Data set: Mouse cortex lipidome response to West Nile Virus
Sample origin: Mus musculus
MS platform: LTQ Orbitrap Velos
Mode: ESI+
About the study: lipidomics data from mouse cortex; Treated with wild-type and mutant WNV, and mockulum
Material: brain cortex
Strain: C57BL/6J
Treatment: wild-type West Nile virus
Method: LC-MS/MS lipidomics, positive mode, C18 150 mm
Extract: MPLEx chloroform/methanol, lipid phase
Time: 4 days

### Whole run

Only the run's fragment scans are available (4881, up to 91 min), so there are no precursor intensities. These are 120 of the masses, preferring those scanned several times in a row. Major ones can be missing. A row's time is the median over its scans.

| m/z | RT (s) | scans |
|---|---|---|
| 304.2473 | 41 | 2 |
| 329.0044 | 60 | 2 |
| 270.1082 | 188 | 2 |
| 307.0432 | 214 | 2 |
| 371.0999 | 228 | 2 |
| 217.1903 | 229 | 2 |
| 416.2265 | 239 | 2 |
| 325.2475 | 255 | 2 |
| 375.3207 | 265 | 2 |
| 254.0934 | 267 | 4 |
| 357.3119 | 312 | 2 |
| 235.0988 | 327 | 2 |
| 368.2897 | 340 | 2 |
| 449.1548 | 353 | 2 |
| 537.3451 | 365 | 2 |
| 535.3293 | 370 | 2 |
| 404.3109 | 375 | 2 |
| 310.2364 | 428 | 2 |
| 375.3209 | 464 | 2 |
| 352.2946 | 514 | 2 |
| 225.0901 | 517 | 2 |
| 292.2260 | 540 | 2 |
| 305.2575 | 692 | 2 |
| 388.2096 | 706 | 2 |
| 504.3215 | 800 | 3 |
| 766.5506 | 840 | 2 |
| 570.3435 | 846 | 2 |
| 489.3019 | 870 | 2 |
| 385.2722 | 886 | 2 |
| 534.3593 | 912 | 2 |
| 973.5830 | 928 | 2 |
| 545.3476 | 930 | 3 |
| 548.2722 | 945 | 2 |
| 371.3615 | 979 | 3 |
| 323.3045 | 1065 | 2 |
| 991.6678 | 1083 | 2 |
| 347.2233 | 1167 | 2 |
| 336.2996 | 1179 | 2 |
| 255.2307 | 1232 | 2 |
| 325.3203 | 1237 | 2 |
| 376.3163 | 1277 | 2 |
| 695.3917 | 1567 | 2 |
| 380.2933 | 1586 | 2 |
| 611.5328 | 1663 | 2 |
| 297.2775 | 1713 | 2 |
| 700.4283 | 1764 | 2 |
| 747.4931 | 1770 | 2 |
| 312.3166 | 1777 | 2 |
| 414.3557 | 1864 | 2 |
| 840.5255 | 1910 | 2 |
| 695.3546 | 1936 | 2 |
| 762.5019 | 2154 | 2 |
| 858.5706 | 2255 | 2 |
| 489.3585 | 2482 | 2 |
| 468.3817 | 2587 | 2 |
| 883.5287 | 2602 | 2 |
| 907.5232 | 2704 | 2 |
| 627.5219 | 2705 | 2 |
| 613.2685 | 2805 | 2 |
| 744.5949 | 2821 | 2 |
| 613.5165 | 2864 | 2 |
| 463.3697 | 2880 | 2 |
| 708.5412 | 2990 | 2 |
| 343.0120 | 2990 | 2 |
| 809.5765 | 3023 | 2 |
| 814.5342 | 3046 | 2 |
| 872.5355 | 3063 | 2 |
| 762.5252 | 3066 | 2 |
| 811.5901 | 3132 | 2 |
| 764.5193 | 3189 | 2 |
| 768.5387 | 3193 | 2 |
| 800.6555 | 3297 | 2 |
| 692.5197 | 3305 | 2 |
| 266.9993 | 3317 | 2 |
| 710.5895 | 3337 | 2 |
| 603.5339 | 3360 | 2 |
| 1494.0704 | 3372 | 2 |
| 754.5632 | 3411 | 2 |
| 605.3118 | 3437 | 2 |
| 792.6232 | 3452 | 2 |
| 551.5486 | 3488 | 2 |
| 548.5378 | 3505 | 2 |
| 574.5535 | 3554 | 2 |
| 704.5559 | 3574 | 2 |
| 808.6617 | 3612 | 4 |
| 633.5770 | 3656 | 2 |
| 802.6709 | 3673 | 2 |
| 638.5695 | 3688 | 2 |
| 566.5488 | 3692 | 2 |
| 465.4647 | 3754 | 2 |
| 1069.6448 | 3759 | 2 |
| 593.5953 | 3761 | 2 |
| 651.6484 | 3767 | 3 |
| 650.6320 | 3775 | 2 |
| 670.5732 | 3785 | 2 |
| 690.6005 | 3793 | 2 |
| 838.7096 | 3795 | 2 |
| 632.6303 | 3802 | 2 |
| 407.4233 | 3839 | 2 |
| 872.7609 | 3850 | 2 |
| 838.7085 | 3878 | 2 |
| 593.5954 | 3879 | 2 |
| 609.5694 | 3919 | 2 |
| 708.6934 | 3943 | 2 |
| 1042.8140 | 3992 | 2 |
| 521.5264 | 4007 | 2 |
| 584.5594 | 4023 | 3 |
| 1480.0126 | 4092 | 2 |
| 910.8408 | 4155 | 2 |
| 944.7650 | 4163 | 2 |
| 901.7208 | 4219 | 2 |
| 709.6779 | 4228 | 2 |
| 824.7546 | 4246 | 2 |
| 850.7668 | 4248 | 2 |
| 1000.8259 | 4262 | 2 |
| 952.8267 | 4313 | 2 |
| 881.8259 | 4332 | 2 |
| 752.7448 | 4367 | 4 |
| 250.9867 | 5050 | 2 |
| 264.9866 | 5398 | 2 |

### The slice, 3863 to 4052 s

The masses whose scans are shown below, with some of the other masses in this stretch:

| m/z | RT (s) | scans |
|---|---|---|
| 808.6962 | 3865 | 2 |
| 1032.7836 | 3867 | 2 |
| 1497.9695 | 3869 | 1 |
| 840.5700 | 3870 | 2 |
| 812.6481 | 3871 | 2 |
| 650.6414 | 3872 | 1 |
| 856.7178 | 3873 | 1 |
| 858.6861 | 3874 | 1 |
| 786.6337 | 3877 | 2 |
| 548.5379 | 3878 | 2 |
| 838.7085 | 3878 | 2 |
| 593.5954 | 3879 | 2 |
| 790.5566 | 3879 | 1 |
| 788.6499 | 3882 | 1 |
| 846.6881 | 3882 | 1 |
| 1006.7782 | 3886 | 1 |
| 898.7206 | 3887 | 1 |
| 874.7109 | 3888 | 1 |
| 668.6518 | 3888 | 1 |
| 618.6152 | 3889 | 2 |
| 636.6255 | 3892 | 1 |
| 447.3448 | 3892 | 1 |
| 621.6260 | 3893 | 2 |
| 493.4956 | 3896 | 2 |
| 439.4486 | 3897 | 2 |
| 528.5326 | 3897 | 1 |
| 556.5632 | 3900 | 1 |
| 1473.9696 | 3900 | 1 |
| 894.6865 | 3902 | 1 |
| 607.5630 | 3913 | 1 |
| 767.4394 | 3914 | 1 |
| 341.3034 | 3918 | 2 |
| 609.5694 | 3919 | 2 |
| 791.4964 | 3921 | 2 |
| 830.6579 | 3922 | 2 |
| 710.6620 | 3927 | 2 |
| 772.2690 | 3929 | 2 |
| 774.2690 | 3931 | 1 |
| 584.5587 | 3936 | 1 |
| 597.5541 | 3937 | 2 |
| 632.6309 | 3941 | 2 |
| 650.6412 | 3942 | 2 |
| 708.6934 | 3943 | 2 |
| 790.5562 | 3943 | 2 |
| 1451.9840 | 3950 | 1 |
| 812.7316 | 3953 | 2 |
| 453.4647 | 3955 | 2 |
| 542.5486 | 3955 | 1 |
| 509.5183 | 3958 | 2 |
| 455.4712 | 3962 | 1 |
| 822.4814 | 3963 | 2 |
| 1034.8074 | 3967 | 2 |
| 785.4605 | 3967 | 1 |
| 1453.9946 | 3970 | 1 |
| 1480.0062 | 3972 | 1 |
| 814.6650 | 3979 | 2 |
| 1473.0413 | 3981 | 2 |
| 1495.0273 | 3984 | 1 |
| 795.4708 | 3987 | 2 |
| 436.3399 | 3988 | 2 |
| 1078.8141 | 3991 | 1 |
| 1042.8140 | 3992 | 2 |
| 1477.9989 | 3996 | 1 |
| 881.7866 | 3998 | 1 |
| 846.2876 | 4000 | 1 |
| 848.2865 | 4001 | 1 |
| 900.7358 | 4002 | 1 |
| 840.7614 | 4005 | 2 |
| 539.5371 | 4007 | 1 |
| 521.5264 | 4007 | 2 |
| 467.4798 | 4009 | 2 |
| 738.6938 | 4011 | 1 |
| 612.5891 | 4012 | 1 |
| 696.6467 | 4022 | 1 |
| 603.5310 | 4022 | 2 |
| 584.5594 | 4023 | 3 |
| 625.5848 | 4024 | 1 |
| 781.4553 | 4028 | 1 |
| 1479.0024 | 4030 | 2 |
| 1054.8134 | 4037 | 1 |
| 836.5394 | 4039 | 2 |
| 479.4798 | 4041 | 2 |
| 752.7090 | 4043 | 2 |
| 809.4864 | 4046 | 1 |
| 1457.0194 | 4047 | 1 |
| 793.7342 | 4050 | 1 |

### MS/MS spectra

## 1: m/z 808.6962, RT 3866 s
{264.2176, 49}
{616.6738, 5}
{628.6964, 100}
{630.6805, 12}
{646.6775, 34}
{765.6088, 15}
Composition C49H94NO7+; not identified further. This scan alone may not settle the call.

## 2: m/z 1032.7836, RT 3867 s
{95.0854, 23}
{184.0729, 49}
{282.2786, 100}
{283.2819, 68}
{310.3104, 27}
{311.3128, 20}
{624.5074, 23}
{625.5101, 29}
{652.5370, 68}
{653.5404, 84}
Ion formula probably C61H109NO9P+. What was isolated is the M+2 isotope of that ion. Estimated probability 0.64.

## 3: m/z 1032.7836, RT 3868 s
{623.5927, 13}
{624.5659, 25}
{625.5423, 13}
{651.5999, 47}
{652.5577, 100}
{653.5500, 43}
Ion formula probably C61H109NO9P+. What was isolated is the M+2 isotope of that ion. Estimated probability 0.65.

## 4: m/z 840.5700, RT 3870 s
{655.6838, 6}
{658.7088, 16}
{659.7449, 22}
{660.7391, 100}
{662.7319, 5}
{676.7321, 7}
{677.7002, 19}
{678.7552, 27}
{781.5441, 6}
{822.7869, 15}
Ion formula probably C46H83NO10P+. Much of the strong signal is not assigned to this ion.

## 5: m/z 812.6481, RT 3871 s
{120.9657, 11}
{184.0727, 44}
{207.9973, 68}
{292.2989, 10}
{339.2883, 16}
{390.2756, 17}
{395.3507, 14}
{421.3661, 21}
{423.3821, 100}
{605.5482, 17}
A weak lead: PE O-42:3, C47H90NO7P, [M+H]+. Estimated probability 0.51.
Peak formulas, by exact mass: 184.0727 C5H15NO4P+ | 292.2989 C20H38N+ | 339.2883 C21H39O3+ | 390.2756 C20H41NO4P+ | 395.3507 C25H47O3+ | 421.3661 C27H49O3+ | 423.3821 C27H51O3+ | 605.5482 C39H73O4+

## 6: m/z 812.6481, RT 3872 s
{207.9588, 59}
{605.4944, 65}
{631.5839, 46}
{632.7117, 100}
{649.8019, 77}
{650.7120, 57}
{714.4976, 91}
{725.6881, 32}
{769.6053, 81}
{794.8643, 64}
Composition C47H91NO7P+; not identified further. This scan alone may not settle the call.

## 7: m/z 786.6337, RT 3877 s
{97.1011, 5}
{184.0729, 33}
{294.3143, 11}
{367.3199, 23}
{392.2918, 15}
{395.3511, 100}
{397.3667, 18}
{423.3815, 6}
A weak lead: PE O-40:2, C45H88NO7P, [M+H]+. Estimated probability 0.60.
Peak formulas, by exact mass: 97.1011 C7H13+ | 184.0729 C5H15NO4P+ | 294.3143 C20H40N+ | 367.3199 C23H43O3+ | 392.2918 C20H43NO4P+ | 395.3511 C25H47O3+ | 397.3667 C25H49O3+ | 423.3815 C27H51O3+

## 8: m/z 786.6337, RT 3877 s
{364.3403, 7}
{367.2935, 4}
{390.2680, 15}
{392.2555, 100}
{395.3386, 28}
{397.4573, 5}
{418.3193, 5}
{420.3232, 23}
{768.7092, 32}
A weak lead: PE O-40:2, C45H88NO7P, [M+H]+. This scan alone may not settle the call. Estimated probability 0.56.
Peak formulas, by exact mass: 392.2555 C19H39NO5P+

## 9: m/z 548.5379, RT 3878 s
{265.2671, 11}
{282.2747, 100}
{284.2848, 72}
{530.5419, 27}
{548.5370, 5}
Composition C36H70NO2+; not identified further. This scan alone may not settle the call. Much of the strong signal is not assigned to this ion.

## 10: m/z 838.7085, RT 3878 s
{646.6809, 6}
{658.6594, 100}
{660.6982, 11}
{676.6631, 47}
Ion C50H96NO8+, likely [M+H]+ of C50H95NO8; structure open. Estimated probability 0.71. Likely class: Sphingolipids.
Peak formulas, by exact mass: 660.6982 C45H90NO+ (loss of C5H6O7)

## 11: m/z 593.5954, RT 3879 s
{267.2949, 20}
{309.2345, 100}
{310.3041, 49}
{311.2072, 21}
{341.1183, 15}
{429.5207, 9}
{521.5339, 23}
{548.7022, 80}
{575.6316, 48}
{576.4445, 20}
Ion formula probably C38H77N2O2+. This scan alone may not settle the call.

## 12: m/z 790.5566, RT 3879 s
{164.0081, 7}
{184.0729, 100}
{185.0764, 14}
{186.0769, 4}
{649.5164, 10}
A weak lead: PS 36:1, C42H80NO10P, [M+H]+. This spectrum alone may not be enough to confirm it. Estimated probability 0.53.
Peak formulas, by exact mass: 184.0729 C5H15NO4P+ | 649.5164 C36H74O7P+ (loss of C6H7NO3)

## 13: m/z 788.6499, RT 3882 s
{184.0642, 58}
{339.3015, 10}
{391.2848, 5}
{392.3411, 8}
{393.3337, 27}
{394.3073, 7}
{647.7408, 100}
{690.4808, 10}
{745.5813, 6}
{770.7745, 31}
Ion formula probably C45H91NO7P+.

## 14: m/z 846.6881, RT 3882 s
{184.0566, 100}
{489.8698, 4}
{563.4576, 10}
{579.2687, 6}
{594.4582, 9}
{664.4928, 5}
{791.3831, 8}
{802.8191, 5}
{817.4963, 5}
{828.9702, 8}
Ion formula probably C48H97NO8P+. This scan alone may not settle the call.

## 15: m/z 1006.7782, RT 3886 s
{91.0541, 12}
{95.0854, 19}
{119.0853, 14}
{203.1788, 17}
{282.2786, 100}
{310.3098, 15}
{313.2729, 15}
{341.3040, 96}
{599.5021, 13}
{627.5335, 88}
Ion formula probably C59H109NO9P+. Estimated probability 0.68.
Peak formulas, by exact mass: 91.0541 C7H7+ | 95.0854 C7H11+ | 119.0853 C9H11+ | 203.1788 C15H23+ | 282.2786 C18H36NO+ | 310.3098 C20H40NO+ | 313.2729 C19H37O3+ | 341.3040 C21H41O3+ | 599.5021 C39H67O4+ | 627.5335 C41H71O4+
Structure candidates for C59H108NO9P [M+H]+, most likely first: CCCCCC=CCC=CCC=CCC=CCCCC(=O)OC(COC(=O)CCCCCCCCCCCCCCCCC)COP(=O)(O)OCCNC(=O)CCCCCCCCCCCCCCC, p=0.25 | CCCCCC=CCC=CCC=CCC=CCCCC(=O)OCC(COP(=O)(O)OCCNC(=O)CCCCCCCCCCCCCCC)OC(=O)CCCCCCCCCCCCCCCCC, p=0.20 | other, p=0.55

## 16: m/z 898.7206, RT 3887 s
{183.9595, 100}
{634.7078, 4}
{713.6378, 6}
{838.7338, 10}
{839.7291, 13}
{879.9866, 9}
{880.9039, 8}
Ion formula probably C52H101NO8P+. This scan alone may not settle the call.

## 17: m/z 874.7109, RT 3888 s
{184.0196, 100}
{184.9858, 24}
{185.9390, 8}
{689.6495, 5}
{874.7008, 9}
Ion formula probably C50H99NO8P+. What was isolated is the M+2 isotope of that ion.

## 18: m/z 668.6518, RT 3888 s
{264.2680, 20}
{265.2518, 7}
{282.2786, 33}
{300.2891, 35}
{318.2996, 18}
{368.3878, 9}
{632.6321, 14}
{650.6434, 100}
A weak lead: Cer 42:0;O3, C42H85NO4, [M+H]+. Estimated probability 0.66.
Peak formulas, by exact mass: 264.2680 C18H34N+ | 265.2518 C18H33O+ | 282.2786 C18H36NO+ | 300.2891 C18H38NO2+ | 318.2996 C18H40NO3+ | 368.3878 C24H50NO+ | 632.6321 C42H82NO2+ (loss of 2 H2O) | 650.6434 C42H84NO3+ (loss of H2O)

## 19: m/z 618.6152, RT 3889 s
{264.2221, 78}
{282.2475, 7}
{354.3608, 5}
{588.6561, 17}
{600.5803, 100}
A weak lead: Cer 41:1;O2, C41H81NO3, [M+H-H2O]+. This scan alone may not settle the call. Estimated probability 0.60.
Peak formulas, by exact mass: 600.5803 C41H76O2+•

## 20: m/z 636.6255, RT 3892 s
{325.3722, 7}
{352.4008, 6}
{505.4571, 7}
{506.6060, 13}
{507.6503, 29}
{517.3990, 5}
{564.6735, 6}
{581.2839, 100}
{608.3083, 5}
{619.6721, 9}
Ion formula probably C41H82NO3+. Much of the strong signal is not assigned to this ion.

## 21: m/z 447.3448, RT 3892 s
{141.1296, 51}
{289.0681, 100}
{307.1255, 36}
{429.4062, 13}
Ion formula probably C28H47O4+. This scan alone may not settle the call. Much of the strong signal is not assigned to this ion.

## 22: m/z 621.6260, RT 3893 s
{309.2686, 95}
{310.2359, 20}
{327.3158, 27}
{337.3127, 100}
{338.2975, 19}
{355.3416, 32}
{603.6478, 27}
Composition C40H81N2O2+; not identified further. This scan alone may not settle the call.

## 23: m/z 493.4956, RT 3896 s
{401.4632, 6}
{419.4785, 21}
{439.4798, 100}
Ion formula probably C33H65O2+. Another ion of the same compound would help confirm this. Much of the strong signal is not assigned to this ion.

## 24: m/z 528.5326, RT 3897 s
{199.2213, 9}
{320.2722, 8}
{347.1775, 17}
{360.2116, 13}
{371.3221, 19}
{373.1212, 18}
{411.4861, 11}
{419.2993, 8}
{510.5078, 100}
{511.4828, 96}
Ion formula probably C33H70NO3+. This scan alone may not settle the call.

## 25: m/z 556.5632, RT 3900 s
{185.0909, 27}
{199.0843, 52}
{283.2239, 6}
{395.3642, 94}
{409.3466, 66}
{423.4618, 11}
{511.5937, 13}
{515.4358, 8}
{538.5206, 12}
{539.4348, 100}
Ion formula probably C35H74NO3+. This scan alone may not settle the call. Much of the strong signal is not assigned to this ion.

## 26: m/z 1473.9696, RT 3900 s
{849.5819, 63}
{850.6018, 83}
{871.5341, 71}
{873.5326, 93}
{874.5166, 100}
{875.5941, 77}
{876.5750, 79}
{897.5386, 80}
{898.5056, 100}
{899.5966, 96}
Ion formula probably C81H144NaO17P2+. This scan alone may not settle the call. Much of the strong signal is not assigned to this ion.

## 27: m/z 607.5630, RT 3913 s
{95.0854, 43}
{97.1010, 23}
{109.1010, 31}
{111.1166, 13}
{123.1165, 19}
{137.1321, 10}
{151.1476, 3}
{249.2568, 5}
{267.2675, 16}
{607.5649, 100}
Composition C39H75O4+; not identified further. Estimated probability 1.00. Likely class: Glycerolipids.
Peak formulas, by exact mass: 95.0854 C7H11+ | 97.1010 C7H13+ | 109.1010 C8H13+ | 111.1166 C8H15+ | 123.1165 C9H15+ | 137.1321 C10H17+ | 151.1476 C11H19+ | 249.2568 C18H33+ | 267.2675 C18H35O+ | 607.5649 C39H75O4+ precursor

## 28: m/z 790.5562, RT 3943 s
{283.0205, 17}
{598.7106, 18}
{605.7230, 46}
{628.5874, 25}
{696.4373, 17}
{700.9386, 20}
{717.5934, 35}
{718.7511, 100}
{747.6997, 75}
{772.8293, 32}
Ion formula probably C42H81NO10P+.

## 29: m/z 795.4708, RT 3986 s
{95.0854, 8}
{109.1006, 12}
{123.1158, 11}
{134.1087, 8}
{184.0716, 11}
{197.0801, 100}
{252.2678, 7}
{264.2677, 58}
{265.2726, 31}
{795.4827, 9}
By mass alone: 109.1006 C8H13+, 95.0854 C7H11+.

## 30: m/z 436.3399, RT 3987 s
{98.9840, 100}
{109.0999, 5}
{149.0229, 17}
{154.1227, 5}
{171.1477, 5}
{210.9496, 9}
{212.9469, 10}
Ion formula probably C26H46NO4+. This scan alone may not settle the call. Much of the strong signal is not assigned to this ion.

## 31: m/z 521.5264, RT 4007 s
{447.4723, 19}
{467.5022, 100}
Reads as inorganic or metal-containing ion. This scan alone may not settle the call. Estimated probability 0.78.

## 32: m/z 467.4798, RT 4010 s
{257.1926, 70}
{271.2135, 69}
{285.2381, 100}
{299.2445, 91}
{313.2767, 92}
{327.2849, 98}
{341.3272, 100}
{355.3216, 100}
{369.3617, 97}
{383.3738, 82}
Ion formula probably C31H63O2+. This scan alone may not settle the call. Much of the strong signal is not assigned to this ion.

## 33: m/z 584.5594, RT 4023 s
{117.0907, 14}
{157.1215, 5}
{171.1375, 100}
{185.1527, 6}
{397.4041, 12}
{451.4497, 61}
Tentatively FAHFA 36:0, CCCCCCCCCCCCCCCCCC(=O)OC(CCCCCCCCC)CCCCCCCC(=O)O or a related isomer (C36H70O4, [M+NH4]+). This scan alone may not settle the call. Estimated probability 0.66.
Peak formulas, by exact mass: 117.0907 C6H13O2+ | 157.1215 C9H17O2+ | 171.1375 C10H19O2+ | 185.1527 C11H21O2+ | 397.4041 C26H53O2+ (loss of C10H21NO2) | 451.4497 C30H59O2+ (loss of C6H15NO2)

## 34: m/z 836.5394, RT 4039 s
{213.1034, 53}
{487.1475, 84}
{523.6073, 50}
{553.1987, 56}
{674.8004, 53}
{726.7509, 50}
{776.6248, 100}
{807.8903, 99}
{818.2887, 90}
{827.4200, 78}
Composition C46H79NO10P+; not identified further. This scan alone may not settle the call.

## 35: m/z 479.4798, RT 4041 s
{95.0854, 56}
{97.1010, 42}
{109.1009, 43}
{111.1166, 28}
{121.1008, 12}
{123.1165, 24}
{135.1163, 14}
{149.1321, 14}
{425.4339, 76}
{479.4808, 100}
Ion formula probably C32H63O2+. Estimated probability 0.58.
Peak formulas, by exact mass: 95.0854 C7H11+ | 97.1010 C7H13+ | 109.1009 C8H13+ | 111.1166 C8H15+ | 121.1008 C9H13+ | 123.1165 C9H15+ | 135.1163 C10H15+ | 149.1321 C11H17+ | 425.4339 C28H57O2+ (loss of C4H6) | 479.4808 C32H63O2+ precursor

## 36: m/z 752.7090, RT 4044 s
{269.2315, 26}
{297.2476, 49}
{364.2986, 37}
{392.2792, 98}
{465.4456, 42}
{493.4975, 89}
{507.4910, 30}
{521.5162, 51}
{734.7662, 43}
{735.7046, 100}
Ion formula probably C47H94NO5+.

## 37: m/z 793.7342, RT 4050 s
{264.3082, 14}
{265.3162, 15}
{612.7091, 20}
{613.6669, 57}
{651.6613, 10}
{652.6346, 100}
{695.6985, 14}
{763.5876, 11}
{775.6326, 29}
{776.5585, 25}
Ion formula probably C49H97N2O5+. Another ion of the same compound would help confirm this.

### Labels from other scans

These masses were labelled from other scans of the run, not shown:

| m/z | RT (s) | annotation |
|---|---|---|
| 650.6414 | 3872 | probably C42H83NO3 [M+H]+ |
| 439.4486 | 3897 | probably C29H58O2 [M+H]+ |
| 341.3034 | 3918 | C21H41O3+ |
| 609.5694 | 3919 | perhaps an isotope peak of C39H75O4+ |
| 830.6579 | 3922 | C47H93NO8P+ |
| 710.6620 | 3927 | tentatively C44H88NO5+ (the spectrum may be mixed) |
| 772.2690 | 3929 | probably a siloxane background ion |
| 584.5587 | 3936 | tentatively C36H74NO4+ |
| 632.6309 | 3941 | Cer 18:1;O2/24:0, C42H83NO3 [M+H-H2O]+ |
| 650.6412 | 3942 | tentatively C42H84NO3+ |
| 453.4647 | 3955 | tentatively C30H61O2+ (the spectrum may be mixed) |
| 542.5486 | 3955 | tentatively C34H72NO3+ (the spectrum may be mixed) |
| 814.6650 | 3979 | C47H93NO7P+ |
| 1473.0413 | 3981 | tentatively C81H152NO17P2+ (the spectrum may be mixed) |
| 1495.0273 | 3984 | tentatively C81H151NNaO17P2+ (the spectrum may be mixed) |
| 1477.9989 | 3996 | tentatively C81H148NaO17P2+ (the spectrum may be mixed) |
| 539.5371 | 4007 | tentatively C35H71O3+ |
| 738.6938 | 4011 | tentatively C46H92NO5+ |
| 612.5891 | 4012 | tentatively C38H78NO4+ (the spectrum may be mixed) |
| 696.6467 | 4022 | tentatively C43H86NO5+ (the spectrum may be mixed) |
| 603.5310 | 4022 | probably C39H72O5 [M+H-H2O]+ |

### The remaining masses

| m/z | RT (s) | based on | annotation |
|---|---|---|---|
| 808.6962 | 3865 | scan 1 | probably C49H94NO7+ |
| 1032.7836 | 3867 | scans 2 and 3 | perhaps an isotope peak of C61H109NO9P+ |
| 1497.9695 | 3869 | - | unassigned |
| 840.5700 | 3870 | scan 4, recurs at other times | tentatively C46H83NO10P+ (the spectrum may be mixed) (perhaps background, or a peak's tail) |
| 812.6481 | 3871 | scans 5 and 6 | tentatively PE O-42:3, C47H90NO7P [M+H]+ |
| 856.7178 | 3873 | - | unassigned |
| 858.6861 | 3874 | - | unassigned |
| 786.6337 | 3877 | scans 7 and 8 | tentatively PE O-40:2, C45H88NO7P [M+H]+ |
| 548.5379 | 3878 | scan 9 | probably C36H70NO2+ (the spectrum may be mixed) |
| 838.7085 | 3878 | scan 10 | probably C50H95NO8 [M+H]+ |
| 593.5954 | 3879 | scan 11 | tentatively C38H77N2O2+ |
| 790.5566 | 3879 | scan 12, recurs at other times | tentatively PS 36:1, C42H80NO10P [M+H]+ (perhaps background, or a peak's tail) |
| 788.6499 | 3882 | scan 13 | tentatively C45H91NO7P+ |
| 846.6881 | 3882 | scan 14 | tentatively C48H97NO8P+ |
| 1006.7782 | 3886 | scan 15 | tentatively C59H109NO9P+ |
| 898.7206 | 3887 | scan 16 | tentatively C52H101NO8P+ |
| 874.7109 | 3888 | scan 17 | perhaps an isotope peak of C50H99NO8P+ |
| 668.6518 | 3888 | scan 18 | tentatively Cer 42:0;O3, C42H85NO4 [M+H]+ |
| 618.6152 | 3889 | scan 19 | tentatively Cer 41:1;O2, C41H81NO3 [M+H-H2O]+ |
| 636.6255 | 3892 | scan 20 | tentatively C41H82NO3+ (the spectrum may be mixed) |
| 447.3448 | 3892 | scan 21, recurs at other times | tentatively C28H47O4+ (the spectrum may be mixed) (perhaps background, or a peak's tail) |
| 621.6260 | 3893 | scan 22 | probably C40H81N2O2+ |
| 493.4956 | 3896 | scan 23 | tentatively C33H65O2+ (the spectrum may be mixed) |
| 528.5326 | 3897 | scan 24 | tentatively C33H70NO3+ |
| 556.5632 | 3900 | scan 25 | tentatively C35H74NO3+ (the spectrum may be mixed) |
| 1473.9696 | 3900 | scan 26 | tentatively C81H144NaO17P2+ (the spectrum may be mixed) |
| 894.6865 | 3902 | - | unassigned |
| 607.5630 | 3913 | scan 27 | C39H75O4+ |
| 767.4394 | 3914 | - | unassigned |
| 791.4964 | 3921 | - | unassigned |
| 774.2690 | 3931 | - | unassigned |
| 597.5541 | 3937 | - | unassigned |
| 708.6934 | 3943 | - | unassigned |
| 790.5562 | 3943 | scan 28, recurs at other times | tentatively C42H81NO10P+ (perhaps background, or a peak's tail) |
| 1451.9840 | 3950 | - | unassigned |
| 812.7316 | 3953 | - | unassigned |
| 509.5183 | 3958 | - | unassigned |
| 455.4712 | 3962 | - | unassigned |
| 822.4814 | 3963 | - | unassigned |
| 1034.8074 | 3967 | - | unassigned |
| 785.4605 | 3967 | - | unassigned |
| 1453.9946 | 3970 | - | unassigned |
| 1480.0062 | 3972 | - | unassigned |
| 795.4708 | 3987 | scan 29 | unassigned |
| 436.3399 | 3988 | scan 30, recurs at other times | tentatively C26H46NO4+ (the spectrum may be mixed) (perhaps background, or a peak's tail) |
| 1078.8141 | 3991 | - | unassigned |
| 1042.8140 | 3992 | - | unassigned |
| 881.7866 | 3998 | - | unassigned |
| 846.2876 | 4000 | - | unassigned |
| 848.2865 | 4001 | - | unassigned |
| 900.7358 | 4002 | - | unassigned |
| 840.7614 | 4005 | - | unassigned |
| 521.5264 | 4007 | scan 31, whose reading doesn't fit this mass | unassigned |
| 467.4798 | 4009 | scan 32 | tentatively C31H63O2+ (the spectrum may be mixed) |
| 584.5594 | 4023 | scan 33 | tentatively FAHFA 36:0 or an isomer, C36H70O4 [M+NH4]+ |
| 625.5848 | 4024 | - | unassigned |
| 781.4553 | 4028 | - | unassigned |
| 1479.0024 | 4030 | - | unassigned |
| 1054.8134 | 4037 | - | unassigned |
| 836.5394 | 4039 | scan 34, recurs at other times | probably C46H79NO10P+ (perhaps background, or a peak's tail) |
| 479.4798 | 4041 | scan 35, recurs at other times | tentatively C32H63O2+ (perhaps background, or a peak's tail) |
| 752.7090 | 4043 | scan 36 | tentatively C47H94NO5+ |
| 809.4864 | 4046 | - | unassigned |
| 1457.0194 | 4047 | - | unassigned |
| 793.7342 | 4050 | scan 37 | tentatively C49H97N2O5+ |